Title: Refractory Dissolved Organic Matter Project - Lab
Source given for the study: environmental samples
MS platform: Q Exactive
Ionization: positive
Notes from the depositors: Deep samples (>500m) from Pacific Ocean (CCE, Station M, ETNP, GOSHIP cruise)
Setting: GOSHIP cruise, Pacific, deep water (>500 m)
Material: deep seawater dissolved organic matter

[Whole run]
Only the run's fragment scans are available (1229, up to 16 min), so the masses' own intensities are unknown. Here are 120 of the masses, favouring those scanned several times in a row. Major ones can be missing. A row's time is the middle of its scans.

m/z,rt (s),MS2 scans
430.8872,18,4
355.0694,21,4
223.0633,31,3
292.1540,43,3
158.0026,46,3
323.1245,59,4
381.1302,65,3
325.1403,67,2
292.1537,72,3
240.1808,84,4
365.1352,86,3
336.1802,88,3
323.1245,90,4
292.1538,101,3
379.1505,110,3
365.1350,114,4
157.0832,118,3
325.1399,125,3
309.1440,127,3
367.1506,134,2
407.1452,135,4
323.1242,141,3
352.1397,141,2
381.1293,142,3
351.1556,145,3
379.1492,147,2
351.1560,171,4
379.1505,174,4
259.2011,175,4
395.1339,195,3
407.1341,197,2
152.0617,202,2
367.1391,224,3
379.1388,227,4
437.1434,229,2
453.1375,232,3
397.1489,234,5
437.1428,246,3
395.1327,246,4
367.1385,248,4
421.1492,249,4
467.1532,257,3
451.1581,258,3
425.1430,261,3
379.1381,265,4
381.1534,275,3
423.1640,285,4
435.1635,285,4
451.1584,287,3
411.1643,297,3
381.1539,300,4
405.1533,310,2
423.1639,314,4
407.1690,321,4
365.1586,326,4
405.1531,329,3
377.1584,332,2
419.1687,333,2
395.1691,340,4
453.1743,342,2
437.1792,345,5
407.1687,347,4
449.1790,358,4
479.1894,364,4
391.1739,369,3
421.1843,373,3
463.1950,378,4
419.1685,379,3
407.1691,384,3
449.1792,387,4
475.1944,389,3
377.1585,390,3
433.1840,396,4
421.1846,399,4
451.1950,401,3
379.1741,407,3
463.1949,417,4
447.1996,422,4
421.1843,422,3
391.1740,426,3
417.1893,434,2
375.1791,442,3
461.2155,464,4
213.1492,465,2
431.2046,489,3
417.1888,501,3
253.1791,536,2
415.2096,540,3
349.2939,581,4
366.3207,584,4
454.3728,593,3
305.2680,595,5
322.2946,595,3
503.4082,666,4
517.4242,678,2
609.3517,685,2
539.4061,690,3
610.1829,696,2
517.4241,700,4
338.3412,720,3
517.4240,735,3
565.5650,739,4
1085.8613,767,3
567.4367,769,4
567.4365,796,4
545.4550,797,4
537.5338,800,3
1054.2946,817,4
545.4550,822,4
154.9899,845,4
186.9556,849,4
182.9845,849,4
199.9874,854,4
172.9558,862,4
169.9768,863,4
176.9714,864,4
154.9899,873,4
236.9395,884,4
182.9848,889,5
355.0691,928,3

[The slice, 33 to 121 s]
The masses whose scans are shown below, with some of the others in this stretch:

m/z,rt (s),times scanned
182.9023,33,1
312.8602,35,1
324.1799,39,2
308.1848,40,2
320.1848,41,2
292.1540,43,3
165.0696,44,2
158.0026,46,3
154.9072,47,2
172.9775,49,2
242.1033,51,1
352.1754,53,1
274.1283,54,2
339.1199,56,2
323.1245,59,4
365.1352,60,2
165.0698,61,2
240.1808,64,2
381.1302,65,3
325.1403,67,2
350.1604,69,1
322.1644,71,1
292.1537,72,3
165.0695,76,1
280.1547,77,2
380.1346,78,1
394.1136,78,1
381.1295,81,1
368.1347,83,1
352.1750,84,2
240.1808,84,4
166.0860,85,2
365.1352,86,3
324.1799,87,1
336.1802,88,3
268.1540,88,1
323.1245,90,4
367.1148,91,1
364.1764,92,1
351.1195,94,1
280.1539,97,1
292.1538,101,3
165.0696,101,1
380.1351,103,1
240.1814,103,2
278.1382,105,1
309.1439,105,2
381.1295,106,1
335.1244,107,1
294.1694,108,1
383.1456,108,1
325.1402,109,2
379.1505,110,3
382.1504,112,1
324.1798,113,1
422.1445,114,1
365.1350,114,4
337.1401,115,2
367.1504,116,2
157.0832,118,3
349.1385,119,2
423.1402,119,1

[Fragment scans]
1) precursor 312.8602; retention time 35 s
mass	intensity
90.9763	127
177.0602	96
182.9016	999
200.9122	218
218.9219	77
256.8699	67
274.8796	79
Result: Reads as inorganic or metal-containing ion. Estimated probability 0.65.

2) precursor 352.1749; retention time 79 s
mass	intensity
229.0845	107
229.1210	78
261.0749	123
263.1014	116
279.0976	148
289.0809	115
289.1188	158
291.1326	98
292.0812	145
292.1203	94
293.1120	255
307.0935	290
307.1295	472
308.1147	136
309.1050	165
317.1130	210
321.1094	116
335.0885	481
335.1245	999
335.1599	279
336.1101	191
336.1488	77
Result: Reads as metal adduct ion. This scan alone may not settle the call. Estimated probability 0.81.

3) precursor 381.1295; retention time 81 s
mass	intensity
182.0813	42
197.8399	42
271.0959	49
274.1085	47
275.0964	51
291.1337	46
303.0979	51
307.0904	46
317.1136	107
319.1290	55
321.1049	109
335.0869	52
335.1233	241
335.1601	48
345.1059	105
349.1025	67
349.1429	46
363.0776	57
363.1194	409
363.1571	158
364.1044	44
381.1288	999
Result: Reads as metal adduct ion. Estimated probability 0.64.

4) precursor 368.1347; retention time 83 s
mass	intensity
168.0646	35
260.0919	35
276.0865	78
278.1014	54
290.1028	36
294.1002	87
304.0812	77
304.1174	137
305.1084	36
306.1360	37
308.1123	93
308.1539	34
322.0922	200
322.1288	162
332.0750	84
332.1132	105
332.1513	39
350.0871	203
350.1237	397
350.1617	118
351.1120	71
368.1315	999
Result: Reads as metal adduct ion. This scan alone may not settle the call. Estimated probability 0.69.

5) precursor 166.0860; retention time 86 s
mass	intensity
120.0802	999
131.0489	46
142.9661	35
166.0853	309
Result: Composition C9H12NO2+; not identified further. Estimated probability 1.00. Likely class: Carboxylic acids and derivatives.
Peak formulas, by exact mass:
- m/z 120.0802 C8H10N+ (CH2O2 lost)
- m/z 131.0489 C9H7O+ (H2O + NH3 lost)
- m/z 166.0853 C9H12NO2+ (precursor)

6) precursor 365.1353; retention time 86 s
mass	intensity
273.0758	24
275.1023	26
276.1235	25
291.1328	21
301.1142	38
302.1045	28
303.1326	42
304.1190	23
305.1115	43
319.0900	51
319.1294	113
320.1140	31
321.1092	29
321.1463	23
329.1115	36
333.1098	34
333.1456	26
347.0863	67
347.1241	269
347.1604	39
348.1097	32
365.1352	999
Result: Reads as metal adduct ion. Estimated probability 0.54.

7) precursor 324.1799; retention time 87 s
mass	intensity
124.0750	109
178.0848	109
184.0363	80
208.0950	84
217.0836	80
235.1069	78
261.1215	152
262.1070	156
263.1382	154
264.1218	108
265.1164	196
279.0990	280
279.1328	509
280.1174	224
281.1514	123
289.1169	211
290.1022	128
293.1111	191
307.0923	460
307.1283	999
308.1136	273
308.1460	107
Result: Low-mass fragments fit 124.0750 C7H10NO+.

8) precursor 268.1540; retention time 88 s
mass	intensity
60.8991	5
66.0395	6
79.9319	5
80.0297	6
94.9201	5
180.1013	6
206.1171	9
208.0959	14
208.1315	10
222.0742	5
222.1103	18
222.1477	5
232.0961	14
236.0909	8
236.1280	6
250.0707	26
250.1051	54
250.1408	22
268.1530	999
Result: Best ion formula, uncertain: C14H22NO4+. This scan alone may not settle the call.

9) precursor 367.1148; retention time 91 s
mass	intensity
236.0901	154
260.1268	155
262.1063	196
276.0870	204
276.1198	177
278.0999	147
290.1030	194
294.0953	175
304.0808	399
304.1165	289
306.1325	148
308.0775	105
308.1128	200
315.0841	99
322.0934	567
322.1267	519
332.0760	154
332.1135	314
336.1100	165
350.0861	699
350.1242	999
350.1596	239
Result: Neutral losses: H2O + NH3 to 332.0760, CH3NO to 322.0934.

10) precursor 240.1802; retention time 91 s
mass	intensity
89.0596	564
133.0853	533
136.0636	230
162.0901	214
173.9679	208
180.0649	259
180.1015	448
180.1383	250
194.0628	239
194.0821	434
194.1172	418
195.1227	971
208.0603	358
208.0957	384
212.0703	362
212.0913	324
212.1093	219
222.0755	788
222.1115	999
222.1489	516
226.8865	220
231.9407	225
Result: Composition C10H26NO5+; not identified further. This scan alone may not settle the call.

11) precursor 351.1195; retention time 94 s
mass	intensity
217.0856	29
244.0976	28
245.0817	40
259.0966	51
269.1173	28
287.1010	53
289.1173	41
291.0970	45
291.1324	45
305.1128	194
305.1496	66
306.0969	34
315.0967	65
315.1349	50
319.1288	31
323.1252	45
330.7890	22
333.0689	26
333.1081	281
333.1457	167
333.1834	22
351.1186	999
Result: Neutral losses: H2O to 333.1081, 2 H2O to 315.0967, CH2O2 to 305.1128, C2H4O2 to 291.0970.

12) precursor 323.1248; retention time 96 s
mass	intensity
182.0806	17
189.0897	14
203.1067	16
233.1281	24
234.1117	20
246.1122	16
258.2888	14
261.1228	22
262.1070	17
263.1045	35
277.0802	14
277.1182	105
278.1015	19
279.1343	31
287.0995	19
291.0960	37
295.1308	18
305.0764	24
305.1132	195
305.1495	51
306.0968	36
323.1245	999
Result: Neutral losses: NH3 to 306.0968, H2O to 305.1132, CO2 to 279.1343, CH2O2 to 277.1182.

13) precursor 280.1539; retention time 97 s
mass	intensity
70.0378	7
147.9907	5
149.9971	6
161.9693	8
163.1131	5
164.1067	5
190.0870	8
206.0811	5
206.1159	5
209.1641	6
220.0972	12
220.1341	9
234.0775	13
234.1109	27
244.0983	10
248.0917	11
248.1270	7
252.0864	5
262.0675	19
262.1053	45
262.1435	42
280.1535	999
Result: Best ion formula, uncertain: C15H22NO4+. Another ion of the same compound would help confirm this.

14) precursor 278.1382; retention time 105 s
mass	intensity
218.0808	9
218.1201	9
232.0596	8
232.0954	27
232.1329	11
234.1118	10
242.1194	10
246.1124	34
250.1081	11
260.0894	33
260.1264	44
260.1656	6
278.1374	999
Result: Best ion formula, uncertain: C15H20NO4+.

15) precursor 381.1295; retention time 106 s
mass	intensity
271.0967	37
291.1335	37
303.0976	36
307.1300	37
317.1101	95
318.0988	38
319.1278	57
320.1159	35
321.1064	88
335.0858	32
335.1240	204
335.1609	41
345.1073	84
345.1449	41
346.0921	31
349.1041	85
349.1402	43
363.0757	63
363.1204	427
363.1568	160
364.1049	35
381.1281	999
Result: Reads as metal adduct ion. Estimated probability 0.64.

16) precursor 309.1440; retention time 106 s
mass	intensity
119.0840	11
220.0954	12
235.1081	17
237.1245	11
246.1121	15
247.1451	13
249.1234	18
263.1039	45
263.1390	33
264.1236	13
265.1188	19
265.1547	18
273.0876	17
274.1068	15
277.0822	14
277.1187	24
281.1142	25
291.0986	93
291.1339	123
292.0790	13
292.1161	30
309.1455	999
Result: Neutral losses: NH3 to 292.1161, H2O to 291.1339, CH2O2 to 263.1390, C2H4O2 to 249.1234.

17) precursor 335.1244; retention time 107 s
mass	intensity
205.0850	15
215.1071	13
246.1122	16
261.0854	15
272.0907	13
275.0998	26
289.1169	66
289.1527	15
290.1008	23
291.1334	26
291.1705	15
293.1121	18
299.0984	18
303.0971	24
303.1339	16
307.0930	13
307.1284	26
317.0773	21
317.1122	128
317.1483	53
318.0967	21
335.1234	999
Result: Neutral losses: H2O to 317.1122, CO to 307.1284, CH4O to 303.0971, CO2 to 291.1334.

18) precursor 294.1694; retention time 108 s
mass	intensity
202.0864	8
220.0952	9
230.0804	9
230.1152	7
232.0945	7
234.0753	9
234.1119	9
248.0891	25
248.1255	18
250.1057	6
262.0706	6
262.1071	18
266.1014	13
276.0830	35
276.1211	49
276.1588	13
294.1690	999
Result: Reads as metal adduct ion. This scan alone may not settle the call. Estimated probability 0.70.

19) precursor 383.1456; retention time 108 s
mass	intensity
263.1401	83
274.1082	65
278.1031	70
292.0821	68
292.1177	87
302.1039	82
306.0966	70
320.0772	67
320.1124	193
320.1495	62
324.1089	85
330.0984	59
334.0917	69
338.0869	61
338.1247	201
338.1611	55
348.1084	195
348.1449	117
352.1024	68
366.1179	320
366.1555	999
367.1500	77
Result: Neutral losses: NH3 to 366.1179, H2O + NH3 to 348.1084.

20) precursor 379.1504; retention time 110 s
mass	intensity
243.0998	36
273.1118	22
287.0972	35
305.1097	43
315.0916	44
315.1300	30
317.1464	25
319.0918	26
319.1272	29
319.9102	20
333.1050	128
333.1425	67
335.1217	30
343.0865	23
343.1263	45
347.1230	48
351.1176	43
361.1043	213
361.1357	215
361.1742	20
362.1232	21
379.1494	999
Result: Neutral losses: C2H4 to 351.1176, CH4O to 347.1230.

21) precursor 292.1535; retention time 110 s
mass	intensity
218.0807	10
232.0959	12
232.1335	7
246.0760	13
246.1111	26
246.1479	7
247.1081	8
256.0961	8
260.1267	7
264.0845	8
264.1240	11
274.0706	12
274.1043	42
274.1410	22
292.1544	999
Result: Best ion formula, uncertain: C16H22NO4+. This spectrum alone may not be enough to confirm it.

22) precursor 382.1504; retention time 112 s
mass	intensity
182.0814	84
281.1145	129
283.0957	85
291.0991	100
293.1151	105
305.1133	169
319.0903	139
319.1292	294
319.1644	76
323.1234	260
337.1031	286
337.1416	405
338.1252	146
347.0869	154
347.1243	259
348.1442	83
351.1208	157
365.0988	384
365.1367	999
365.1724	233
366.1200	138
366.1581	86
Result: Reads as metal adduct ion. This scan alone may not settle the call. Estimated probability 0.71.

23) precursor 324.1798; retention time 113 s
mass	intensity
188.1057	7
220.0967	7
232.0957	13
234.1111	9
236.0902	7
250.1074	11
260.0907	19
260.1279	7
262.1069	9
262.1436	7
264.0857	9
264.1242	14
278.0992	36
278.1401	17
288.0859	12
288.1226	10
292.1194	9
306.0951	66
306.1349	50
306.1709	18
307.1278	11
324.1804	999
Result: Best ion formula, uncertain: C17H26NO5+. Another ion of the same compound would help confirm this.

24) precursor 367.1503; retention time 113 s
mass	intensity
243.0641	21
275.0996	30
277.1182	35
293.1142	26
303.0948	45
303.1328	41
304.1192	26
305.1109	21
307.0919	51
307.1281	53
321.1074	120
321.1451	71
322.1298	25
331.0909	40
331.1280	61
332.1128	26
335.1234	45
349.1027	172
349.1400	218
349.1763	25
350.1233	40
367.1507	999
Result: Neutral losses: H2O to 349.1400, 2 H2O to 331.1280, CH2O2 to 321.1451, C2H6O to 321.1074.

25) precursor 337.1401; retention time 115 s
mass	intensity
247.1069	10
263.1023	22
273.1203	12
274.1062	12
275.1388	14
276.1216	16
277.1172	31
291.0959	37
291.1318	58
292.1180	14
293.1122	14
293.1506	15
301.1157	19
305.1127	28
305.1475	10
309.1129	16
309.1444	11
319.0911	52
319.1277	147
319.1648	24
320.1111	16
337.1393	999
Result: Best ion formula, uncertain: C16H21N2O6+. Estimated probability 0.85.
Peak formulas, by exact mass:
- m/z 247.1069 C13H15N2O3+ (C3H6O3 lost)
- m/z 263.1023 C13H15N2O4+ (C3H6O2 lost)
- m/z 274.1062 C15H16NO4+ (CH5NO2 lost)
- m/z 276.1216 C15H18NO4+ (CH3NO2 lost)
- m/z 277.1172 C14H17N2O4+ (C2H4O2 lost)
- m/z 291.0959 C14H15N2O5+ (C2H6O lost)
- m/z 291.1318 C15H19N2O4+ (CH2O2 lost)
- m/z 293.1122 C14H17N2O5+ (C2H4O lost)
- m/z 305.1127 C15H17N2O5+ (CH4O lost)
- m/z 319.1277 C16H19N2O5+ (H2O lost)
- m/z 320.1111 C16H18NO6+ (NH3 lost)
- m/z 337.1393 C16H21N2O6+ (precursor)

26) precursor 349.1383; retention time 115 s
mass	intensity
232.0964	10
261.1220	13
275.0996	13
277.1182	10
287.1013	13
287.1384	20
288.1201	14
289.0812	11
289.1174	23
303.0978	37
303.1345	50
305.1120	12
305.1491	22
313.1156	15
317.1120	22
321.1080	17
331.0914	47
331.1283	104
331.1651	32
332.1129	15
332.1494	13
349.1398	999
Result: Neutral losses: CH4O to 317.1120, 2 H2O to 313.1156, C2H4O2 to 289.1174.

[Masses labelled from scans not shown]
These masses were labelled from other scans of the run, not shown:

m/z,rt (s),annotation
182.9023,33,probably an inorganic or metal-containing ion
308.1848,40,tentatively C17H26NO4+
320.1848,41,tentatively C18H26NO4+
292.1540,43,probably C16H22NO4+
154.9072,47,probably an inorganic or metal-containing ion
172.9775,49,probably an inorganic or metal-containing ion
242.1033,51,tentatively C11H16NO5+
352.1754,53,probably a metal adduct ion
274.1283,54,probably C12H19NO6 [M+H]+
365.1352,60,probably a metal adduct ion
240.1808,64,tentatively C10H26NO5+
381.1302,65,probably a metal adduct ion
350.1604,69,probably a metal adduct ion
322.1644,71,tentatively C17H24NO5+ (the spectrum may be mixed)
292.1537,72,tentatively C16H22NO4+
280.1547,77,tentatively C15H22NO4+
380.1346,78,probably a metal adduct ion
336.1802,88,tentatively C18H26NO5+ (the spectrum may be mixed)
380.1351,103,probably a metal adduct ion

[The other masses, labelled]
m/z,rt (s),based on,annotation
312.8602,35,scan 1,probably an inorganic or metal-containing ion
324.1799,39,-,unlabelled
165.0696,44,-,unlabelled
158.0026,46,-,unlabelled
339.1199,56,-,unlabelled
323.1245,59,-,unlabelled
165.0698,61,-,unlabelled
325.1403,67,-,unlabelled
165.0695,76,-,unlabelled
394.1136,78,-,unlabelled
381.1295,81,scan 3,probably a metal adduct ion
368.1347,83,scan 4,probably a metal adduct ion
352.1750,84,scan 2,probably a metal adduct ion
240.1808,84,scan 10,probably C10H26NO5+
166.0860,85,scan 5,C9H12NO2+
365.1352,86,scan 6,probably a metal adduct ion
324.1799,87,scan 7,unlabelled
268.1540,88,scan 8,tentatively C14H22NO4+
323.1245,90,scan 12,unlabelled
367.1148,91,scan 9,unlabelled
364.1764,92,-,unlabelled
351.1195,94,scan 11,unlabelled
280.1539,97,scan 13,tentatively C15H22NO4+
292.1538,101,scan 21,tentatively C16H22NO4+
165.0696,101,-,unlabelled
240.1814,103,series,"likely an ethoxylated polymer, in a series 44.026 Da apart in neutral mass"
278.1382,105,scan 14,tentatively C15H20NO4+
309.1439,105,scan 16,unlabelled
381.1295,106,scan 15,probably a metal adduct ion
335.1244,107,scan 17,unlabelled
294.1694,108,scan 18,probably a metal adduct ion
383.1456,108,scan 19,unlabelled
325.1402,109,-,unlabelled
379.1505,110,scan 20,unlabelled
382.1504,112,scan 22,probably a metal adduct ion
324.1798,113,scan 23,tentatively C17H26NO5+
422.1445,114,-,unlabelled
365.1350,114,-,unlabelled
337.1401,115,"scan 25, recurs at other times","tentatively C16H21N2O6+ (perhaps background, or a peak's tail)"
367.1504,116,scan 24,unlabelled
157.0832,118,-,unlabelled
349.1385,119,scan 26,unlabelled
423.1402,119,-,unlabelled